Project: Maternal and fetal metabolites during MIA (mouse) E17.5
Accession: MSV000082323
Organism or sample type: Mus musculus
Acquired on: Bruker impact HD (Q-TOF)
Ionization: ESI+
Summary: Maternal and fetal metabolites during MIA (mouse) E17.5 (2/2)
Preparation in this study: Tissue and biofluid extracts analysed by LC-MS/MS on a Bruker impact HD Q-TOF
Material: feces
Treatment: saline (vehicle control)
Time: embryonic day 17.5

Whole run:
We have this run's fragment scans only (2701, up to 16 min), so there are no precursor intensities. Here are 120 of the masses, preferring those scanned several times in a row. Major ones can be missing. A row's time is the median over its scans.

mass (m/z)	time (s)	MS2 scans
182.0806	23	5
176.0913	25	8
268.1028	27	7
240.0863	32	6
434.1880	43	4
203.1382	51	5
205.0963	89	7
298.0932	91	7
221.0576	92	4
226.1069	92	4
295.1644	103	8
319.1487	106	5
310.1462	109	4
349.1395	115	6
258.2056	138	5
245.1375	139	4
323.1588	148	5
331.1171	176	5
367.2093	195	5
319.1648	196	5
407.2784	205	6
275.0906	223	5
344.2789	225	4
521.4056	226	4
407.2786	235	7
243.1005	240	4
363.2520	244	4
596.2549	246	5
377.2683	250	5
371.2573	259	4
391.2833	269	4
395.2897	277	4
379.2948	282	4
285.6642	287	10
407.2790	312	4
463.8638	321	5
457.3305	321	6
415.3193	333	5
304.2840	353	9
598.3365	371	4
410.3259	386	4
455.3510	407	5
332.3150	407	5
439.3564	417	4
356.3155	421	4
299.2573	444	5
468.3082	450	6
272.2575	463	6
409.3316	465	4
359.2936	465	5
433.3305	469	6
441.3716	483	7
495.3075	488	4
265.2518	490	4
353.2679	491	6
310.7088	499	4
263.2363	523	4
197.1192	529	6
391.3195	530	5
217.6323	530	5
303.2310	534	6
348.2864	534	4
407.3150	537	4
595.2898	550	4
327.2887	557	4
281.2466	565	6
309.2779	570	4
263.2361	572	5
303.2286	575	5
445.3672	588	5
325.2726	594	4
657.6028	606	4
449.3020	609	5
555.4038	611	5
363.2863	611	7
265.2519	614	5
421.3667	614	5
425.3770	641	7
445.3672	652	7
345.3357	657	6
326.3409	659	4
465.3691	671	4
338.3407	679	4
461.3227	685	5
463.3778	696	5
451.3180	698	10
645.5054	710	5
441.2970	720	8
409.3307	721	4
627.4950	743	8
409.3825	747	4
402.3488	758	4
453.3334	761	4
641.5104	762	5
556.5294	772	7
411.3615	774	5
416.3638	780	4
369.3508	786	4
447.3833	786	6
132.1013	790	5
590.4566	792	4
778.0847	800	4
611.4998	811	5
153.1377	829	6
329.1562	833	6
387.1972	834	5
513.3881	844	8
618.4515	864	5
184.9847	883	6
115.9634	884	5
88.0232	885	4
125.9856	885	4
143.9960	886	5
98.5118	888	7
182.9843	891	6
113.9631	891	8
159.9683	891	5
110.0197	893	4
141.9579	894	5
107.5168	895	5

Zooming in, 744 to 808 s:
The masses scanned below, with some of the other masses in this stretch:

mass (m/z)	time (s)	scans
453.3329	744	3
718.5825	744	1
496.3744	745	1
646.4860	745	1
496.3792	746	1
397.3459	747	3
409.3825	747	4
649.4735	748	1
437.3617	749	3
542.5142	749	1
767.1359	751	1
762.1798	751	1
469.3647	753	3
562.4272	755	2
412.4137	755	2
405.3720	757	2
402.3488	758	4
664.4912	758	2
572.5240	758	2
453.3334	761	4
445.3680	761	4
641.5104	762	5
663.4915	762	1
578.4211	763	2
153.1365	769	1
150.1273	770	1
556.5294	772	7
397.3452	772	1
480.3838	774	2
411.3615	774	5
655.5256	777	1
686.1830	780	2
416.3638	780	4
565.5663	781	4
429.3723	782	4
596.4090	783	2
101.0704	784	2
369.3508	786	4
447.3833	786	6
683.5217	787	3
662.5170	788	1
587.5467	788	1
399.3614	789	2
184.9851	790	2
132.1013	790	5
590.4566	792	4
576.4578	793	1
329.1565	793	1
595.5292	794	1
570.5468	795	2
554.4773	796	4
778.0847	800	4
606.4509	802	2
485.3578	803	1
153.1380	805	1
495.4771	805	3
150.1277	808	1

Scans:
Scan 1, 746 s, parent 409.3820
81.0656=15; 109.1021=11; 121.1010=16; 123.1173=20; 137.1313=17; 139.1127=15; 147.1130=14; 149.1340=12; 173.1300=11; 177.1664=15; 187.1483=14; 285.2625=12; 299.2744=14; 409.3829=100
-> Tentative composition C30H49+.

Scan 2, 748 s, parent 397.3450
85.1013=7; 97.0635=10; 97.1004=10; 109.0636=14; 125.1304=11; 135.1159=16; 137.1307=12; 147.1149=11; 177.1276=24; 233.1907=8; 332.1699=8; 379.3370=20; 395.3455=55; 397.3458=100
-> Tentative composition C28H45O+.

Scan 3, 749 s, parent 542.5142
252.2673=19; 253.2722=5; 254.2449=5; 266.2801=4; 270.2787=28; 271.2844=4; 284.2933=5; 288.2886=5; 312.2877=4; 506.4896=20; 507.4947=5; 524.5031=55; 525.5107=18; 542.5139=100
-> Ion C33H68NO4+, likely [M+H]+ of C33H67NO4; structure open. Class: Sphingolipids.
Peak assignments: 542.5139: C33H68NO4+ precursor; 524.5031: C33H66NO3+ loss of H2O; 506.4896: C33H64NO2+ loss of 2 H2O; 312.2877: C19H38NO2+; 288.2886: C17H38NO2+; 284.2933: C18H38NO+; 270.2787: C17H36NO+; 254.2449: C16H32NO+; 252.2673: C17H34N+

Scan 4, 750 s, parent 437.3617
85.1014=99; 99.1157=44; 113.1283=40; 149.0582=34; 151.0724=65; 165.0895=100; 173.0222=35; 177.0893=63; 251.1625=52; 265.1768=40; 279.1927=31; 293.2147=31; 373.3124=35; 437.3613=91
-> Tentative composition C27H49O4+. This scan alone may not settle the call.

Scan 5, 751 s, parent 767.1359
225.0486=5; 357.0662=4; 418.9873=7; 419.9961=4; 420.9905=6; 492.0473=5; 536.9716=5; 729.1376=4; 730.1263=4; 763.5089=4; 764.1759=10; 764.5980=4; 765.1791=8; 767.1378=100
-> No formula scored well. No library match.

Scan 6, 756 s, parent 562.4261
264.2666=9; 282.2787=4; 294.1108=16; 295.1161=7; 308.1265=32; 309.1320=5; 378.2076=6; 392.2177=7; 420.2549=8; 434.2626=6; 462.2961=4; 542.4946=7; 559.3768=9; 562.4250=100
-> Tentative composition C37H56NO3+.
Peak assignments: 562.4250: C37H56NO3+ precursor; 462.2961: C30H40NO3+; 392.2177: C25H30NO3+; 308.1265: C19H18NO3+; 294.1108: C18H16NO3+; 282.2787: C18H36NO+; 264.2666: C18H34N+

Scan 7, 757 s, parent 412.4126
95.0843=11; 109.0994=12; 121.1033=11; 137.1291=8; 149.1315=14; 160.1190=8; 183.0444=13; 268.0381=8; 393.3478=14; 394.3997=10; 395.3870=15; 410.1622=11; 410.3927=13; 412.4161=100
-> Tentative composition C26H54NO2+. This scan alone may not settle the call.

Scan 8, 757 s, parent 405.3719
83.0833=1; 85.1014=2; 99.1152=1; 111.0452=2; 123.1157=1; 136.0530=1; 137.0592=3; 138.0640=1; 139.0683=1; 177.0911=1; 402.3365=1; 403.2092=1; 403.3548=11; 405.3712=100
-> Tentative composition C27H49O2+. This scan alone may not settle the call.

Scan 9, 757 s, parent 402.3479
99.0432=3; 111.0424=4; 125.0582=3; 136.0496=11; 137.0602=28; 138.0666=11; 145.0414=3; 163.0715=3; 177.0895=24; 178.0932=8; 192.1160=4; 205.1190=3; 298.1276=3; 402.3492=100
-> Fragments with one fitting formula: 137.0602 C8H9O2+. No formula scored well. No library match.

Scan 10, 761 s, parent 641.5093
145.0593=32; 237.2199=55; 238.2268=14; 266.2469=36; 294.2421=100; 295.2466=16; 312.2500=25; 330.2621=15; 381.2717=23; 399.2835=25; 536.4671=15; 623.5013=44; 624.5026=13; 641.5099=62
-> Ion C36H69N2O7+, likely [M+H]+ of C36H68N2O7; structure open. Class: Carboxylic acids and derivatives.
Peak assignments: 641.5099: C36H69N2O7+ precursor; 536.4671: C33H62NO4+; 399.2835: C21H39N2O5+; 381.2717: C21H37N2O4+; 330.2621: C18H36NO4+; 312.2500: C18H34NO3+; 294.2421: C18H32NO2+; 266.2469: C17H32NO+; 237.2199: C16H29O+; 145.0593: C5H9N2O3+
Structure candidates for C36H68N2O7 [M+H]+, most likely first: Topostin D (D640), CCCCCCCCCCCCCC(CC(=O)NCC(=O)NC(CO)C(=O)O)OC(=O)CCCCCCCCCCCC(C)C, p=14%; CC(C)CCCCCCCCCCCC(=O)OC(CCCCCCCCCCC(C)C)CC(=O)NCC(=O)NC(CO)C(=O)O, p=14%; NAGlySer 15:0/16:0, CCCCCCCCCCCCCCC(=O)OC(CCCCCCCC)CCCCCCC(=O)NCC(=O)NC(CO)C(=O)O, p=4%; something else, p=68%

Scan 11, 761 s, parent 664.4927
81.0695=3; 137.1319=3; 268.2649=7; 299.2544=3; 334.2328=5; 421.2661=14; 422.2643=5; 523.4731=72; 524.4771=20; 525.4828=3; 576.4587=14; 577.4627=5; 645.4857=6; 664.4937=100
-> Level 3: PE 30:0 | C35H70NO8P | [M+H]+. Only the total of carbons and double bonds is known.
Peak assignments: 664.4937: C35H71NO8P+ precursor; 576.4587: C35H62NO5+; 523.4731: C33H63O4+; 422.2643: C20H41NO6P+; 137.1319: C10H17+

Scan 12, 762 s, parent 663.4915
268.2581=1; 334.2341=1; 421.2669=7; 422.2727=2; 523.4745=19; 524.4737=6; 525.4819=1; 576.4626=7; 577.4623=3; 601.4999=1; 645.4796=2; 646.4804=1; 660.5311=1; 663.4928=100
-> Comes out with scan 10, and the two masses fit one molecule, C36H68N2O7, as [M+H]+ there and [M+Na]+ here. That would make the ion C36H68N2NaO7+.
Peak assignments: 663.4928: C36H68N2NaO7+ precursor; 645.4796: C36H66N2NaO6+ loss of H2O; 576.4626: C35H62NO5+; 421.2669: C21H38N2NaO5+

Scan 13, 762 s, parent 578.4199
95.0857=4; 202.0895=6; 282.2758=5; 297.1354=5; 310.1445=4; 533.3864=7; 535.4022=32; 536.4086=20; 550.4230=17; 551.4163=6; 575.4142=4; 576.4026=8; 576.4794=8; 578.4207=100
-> Mass differences fit CO to 550.4230, C2H2O to 536.4086. Fragments with one fitting formula: 95.0857 C7H11+. No formula scored well. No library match.

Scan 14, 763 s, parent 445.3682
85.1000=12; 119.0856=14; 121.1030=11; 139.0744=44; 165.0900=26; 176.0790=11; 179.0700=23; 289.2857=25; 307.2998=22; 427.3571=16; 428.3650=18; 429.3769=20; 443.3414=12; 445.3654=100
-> Tentative composition C29H49O3+.
Peak assignments: 445.3654: C29H49O3+ precursor; 428.3650: C29H48O2+•; 427.3571: C29H47O2+ loss of H2O; 307.2998: C21H39O+; 289.2857: C21H37+; 179.0700: C10H11O3+; 165.0900: C10H13O2+; 139.0744: C8H11O2+; 119.0856: C9H11+; 85.1000: C6H13+

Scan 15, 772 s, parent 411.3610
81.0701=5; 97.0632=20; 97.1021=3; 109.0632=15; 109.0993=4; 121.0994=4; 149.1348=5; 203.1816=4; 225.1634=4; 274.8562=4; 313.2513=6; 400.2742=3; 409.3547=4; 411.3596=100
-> Tentative composition C29H47O+.

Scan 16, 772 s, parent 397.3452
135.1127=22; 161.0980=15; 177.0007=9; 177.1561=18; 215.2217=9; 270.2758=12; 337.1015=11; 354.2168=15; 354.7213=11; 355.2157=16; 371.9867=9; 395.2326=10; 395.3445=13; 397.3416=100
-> No formula scored well. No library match.

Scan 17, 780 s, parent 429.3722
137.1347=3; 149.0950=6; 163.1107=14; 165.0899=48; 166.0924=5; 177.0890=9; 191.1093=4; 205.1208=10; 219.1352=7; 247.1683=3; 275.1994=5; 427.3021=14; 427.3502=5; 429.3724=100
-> Ion formula C29H49O2+; adduct and structure open. Class: Prenol lipids.
Peak assignments: 429.3724: C29H49O2+ precursor; 275.1994: C18H27O2+; 247.1683: C16H23O2+; 205.1208: C13H17O2+; 177.0890: C11H13O2+; 165.0899: C10H13O2+; 163.1107: C11H15O+; 149.0950: C10H13O+

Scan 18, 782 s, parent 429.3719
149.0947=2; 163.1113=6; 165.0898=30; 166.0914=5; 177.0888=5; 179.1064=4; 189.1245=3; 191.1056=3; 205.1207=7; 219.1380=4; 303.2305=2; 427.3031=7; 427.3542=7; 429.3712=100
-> Ion C29H49O2+, likely [M+H]+ of C29H48O2; structure open. Class: Prenol lipids.
Peak assignments: 429.3712: C29H49O2+ precursor; 303.2305: C20H31O2+; 219.1380: C14H19O2+; 205.1207: C13H17O2+; 191.1056: C12H15O2+; 179.1064: C11H15O2+; 165.0898: C10H13O2+; 163.1113: C11H15O+; 149.0947: C10H13O+

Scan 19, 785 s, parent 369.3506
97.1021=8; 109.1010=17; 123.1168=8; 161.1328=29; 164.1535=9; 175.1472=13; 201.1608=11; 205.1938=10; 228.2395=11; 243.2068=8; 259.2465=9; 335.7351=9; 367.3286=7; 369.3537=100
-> Fragments with one fitting formula: 161.1328 C12H17+, 123.1168 C9H15+, 109.1010 C8H13+. Formula candidates: C27H45+, score 0.31. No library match.

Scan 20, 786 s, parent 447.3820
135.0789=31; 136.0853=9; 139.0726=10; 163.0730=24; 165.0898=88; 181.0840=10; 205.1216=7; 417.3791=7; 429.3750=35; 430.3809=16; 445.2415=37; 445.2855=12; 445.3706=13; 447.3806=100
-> Ion formula C29H51O3+; adduct and structure open. This scan alone may not settle the call.
Peak assignments: 447.3806: C29H51O3+ precursor; 205.1216: C13H17O2+; 181.0840: C10H13O3+; 165.0898: C10H13O2+; 135.0789: C9H11O+
Structure candidates for C29H50O3 [M+H]+, most likely first: Tocopherylquinone, CC1=C(C)C(=O)C(CCC(C)(O)CCCC(C)CCCC(C)CCCC(C)C)=C(C)C1=O, p=29%; Cc1c(O)c(C)c2c(c1CO)OC(C)(CCCC(C)CCCC(C)CCCC(C)C)CC2, p=9%; 13-hydroxy-alpha-tocopherol, Cc1c(C)c2c(c(C)c1O)CCC(C)(CCCC(C)CCCC(C)CCCC(C)CO)O2, p=6%; CCCCCCCCCCCCCCCCC(C)(O)CCC1=C(C)C(=O)C(C)=C(C)C1=O, p=3%; something else, p=53%

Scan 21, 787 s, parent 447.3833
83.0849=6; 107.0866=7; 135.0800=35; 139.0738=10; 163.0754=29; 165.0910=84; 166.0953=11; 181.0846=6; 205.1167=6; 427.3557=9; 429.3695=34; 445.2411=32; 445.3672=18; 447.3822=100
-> Ion C29H51O3+, likely [M+H]+ of C29H50O3; structure open. Class: Prenol lipids.
Peak assignments: 447.3822: C29H51O3+ precursor; 429.3695: C29H49O2+ loss of H2O; 181.0846: C10H13O3+; 165.0910: C10H13O2+; 163.0754: C10H11O2+; 139.0738: C8H11O2+; 135.0800: C9H11O+; 83.0849: C6H11+
Structure candidates for C29H50O3 [M+H]+, most likely first: Tocopherylquinone, CC1=C(C)C(=O)C(CCC(C)(O)CCCC(C)CCCC(C)CCCC(C)C)=C(C)C1=O, p=49%; CC1=C(C)C2(O)OC(C)(CCCC(C)CCCC(C)CCCC(C)C)CCC2=C(C)C1=O, p=8%; Cc1c(O)c(C)c2c(c1CO)OC(C)(CCCC(C)CCCC(C)CCCC(C)C)CC2, p=7%; CC1=C(C)C(=O)C2(CCC(C)CCCC(C)CCCC(C)CCCC(C)C)OC2(C)C1=O, p=4%; CC1=C(C)C2=C(CCC(C)(CCCC(C)CCCC(C)CCCC(C)C)O2)C(C)(O)C1=O, p=3%; something else, p=29%

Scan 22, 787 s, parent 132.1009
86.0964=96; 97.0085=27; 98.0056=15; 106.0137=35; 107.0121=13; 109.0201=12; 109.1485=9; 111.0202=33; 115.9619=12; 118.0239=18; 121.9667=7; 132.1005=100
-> Ion C6H14NO2+, likely [M+H]+ of C6H13NO2; structure open.

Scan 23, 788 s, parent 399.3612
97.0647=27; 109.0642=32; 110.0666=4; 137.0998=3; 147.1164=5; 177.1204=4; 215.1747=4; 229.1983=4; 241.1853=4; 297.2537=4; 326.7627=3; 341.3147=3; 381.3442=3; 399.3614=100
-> Ion C28H47O+, likely [M+H]+ of C28H46O; structure open. Class: Steroids and steroid derivatives.
Peak assignments: 399.3614: C28H47O+ precursor; 147.1164: C11H15+; 109.0642: C7H9O+; 97.0647: C6H9O+
Structure candidates for C28H46O [M+H]+, most likely first: CCC(C)CCCC(C)C1CCC2C3CCC4=CC(=O)CCC4(C)C3CCC12C, p=23%; campest-4-en-3-one, CC(C)C(C)CCC(C)C1CCC2C3CCC4=CC(=O)CCC4(C)C3CCC12C, p=8%; CC(C)CCCC(C)C1CCC2C3C(C)CC4=CC(=O)CCC4(C)C3CCC12C, p=5%; CCC(CCCC(C)C)C1CCC2C3CCC4=CC(=O)CCC4(C)C3CCC12C, p=3%; something else, p=61%

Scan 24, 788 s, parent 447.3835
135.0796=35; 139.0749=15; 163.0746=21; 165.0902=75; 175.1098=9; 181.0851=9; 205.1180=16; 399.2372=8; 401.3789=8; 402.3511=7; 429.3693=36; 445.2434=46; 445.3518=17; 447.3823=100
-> Ion formula C29H51O3+; adduct and structure open. Class: Prenol lipids.
Peak assignments: 447.3823: C29H51O3+ precursor; 429.3693: C29H49O2+ loss of H2O; 181.0851: C10H13O3+; 175.1098: C12H15O+; 165.0902: C10H13O2+; 163.0746: C10H11O2+; 139.0749: C8H11O2+; 135.0796: C9H11O+
Structure candidates for C29H50O3 [M+H]+, most likely first: Tocopherylquinone, CC1=C(C)C(=O)C(CCC(C)(O)CCCC(C)CCCC(C)CCCC(C)C)=C(C)C1=O, p=32%; Cc1c(O)c(C)c2c(c1CO)OC(C)(CCCC(C)CCCC(C)CCCC(C)C)CC2, p=10%; 13-hydroxy-alpha-tocopherol, Cc1c(C)c2c(c(C)c1O)CCC(C)(CCCC(C)CCCC(C)CCCC(C)CO)O2, p=6%; CCCCCCCCCCCCCCCCC(C)(O)CCC1=C(C)C(=O)C(C)=C(C)C1=O, p=3%; something else, p=49%

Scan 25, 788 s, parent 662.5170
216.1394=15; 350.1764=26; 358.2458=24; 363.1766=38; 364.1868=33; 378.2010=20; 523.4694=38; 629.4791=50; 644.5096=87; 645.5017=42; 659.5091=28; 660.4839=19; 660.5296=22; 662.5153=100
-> No formula scored well. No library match.

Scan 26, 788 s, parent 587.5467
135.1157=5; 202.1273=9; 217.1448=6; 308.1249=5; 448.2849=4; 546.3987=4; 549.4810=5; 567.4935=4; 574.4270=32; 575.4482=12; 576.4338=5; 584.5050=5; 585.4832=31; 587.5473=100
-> Tentative composition C36H72N2NaO2+. Another ion of the same compound would help confirm this.

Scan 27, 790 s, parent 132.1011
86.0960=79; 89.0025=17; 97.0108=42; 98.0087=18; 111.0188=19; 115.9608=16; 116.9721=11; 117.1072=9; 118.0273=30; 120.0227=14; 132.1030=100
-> Mass differences fit CH2O2 to 86.0960. Fragments with one fitting formula: 86.0960 C5H12N+. Possible markers: 86.0960 (leucine or isoleucine immonium). No formula scored well. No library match.

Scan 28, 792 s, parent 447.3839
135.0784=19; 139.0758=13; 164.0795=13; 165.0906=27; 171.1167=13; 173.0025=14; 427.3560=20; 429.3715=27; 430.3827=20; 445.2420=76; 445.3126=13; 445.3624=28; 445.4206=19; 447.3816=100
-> Tentative composition C29H51O3+.

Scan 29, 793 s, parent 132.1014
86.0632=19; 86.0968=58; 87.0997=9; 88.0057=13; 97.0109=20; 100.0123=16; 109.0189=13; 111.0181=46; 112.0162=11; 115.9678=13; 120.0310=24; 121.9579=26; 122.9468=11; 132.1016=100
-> Ion C6H14NO2+, likely [M+H]+ of C6H13NO2; structure open. Some main peaks are unassigned, so the spectrum may be mixed.

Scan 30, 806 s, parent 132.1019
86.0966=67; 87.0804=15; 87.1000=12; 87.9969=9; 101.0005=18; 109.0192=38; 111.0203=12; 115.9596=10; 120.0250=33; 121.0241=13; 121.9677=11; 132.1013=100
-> Ion C6H14NO2+, likely [M+H]+ of C6H13NO2; structure open.

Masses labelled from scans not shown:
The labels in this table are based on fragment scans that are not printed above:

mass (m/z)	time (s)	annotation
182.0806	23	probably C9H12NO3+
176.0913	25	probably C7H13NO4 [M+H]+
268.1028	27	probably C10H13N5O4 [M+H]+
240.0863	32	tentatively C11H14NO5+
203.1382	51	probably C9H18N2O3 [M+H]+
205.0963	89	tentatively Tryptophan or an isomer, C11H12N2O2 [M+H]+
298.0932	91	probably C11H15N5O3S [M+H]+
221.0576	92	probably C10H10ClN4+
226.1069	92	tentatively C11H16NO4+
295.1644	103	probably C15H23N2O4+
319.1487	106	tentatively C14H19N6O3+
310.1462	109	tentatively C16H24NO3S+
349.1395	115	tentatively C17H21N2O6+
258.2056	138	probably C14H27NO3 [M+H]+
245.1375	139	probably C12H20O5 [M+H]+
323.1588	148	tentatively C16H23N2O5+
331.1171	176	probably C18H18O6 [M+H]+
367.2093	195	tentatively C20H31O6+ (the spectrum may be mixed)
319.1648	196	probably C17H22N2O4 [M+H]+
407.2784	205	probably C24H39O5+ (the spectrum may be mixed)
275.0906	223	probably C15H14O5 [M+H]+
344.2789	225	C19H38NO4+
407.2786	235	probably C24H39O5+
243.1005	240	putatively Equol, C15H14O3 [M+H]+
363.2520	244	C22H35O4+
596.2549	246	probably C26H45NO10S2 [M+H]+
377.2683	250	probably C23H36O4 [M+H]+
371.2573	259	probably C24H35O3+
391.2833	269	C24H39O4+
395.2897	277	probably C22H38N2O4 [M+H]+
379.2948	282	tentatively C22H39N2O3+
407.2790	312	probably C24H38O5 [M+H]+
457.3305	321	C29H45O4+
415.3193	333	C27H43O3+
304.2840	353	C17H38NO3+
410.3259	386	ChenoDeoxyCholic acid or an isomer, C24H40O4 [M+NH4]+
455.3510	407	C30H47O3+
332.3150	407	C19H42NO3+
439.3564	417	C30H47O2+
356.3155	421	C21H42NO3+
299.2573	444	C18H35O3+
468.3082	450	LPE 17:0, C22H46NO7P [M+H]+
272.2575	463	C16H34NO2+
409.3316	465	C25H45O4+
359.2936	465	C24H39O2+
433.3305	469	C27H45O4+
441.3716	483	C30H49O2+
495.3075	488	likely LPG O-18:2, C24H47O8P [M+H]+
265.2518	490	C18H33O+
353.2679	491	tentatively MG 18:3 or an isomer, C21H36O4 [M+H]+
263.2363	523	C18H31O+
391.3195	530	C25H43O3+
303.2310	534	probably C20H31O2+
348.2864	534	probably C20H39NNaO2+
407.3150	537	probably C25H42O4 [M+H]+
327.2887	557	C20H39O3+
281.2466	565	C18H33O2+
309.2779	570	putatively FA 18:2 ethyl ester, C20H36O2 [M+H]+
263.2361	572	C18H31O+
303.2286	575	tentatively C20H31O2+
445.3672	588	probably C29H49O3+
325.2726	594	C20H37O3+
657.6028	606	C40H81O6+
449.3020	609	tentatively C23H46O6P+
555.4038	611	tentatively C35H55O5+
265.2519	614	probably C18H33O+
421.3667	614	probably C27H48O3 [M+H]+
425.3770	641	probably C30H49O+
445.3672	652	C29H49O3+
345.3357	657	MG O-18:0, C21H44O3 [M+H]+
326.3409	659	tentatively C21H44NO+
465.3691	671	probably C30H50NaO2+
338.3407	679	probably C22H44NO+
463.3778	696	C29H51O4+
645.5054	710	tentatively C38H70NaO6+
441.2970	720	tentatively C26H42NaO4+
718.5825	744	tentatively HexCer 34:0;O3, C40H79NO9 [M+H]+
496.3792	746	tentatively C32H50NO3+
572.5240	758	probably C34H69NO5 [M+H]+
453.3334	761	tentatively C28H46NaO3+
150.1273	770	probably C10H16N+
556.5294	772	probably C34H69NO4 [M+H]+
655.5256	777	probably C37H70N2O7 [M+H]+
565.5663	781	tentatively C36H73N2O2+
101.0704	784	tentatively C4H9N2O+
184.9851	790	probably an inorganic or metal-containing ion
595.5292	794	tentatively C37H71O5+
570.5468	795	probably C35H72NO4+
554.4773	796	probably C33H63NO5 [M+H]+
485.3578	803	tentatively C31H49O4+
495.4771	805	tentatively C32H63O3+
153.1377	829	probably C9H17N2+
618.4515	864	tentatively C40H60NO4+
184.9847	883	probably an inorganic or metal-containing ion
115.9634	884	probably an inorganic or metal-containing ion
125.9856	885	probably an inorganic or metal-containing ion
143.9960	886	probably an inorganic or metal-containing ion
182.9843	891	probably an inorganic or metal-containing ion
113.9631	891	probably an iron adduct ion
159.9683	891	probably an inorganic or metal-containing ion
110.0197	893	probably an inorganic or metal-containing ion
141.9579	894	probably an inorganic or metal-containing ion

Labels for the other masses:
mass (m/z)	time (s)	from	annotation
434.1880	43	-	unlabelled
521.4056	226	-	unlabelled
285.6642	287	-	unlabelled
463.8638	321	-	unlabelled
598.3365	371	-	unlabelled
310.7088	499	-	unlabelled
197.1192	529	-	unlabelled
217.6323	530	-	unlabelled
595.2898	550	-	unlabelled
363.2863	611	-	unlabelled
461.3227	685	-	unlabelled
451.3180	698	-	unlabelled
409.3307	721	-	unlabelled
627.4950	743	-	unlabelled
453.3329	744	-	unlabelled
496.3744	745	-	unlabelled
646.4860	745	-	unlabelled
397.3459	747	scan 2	tentatively C28H45O+
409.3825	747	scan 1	tentatively C30H49+
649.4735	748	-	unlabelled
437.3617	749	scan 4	tentatively C27H49O4+
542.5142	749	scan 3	probably C33H67NO4 [M+H]+
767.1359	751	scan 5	unlabelled
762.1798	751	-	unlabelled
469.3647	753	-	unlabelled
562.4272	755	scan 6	tentatively C37H56NO3+
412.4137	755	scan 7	tentatively C26H54NO2+
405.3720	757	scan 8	tentatively C27H49O2+
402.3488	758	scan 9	unlabelled
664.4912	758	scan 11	PE 30:0, C35H70NO8P [M+H]+
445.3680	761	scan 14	tentatively C29H49O3+
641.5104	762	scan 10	probably C36H68N2O7 [M+H]+
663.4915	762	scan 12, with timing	probably [M+Na]+ of the molecule that gives 641.5104 (C36H68N2O7)
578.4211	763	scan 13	unlabelled
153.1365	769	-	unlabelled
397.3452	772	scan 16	unlabelled
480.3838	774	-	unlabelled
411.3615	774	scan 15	tentatively C29H47O+
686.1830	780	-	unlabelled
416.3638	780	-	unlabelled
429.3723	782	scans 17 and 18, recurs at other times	probably C29H48O2 [M+H]+ (perhaps background, or a peak's tail)
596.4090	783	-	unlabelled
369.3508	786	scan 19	unlabelled
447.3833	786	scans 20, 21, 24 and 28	probably C29H50O3 [M+H]+
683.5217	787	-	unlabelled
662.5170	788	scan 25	unlabelled
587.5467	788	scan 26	tentatively C36H72N2NaO2+
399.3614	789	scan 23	probably C28H46O [M+H]+
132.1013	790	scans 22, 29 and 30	probably C6H13NO2 [M+H]+
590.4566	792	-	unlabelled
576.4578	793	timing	probably [M+Na]+ of the molecule that gives 554.4773 (C33H63NO5)
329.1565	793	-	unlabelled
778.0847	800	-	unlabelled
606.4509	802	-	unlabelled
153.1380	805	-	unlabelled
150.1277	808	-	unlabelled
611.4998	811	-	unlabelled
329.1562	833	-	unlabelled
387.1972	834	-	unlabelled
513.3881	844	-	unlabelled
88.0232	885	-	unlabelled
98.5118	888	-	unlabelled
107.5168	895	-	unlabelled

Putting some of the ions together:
- At 762 s, 2 masses probably come from one molecule, C36H68N2O7: 641.5104 [M+H]+ and 663.4915 [M+Na]+.
- At 796 s, 2 masses probably come from one molecule, C33H63NO5: 554.4773 [M+H]+ and 576.4578 [M+Na]+.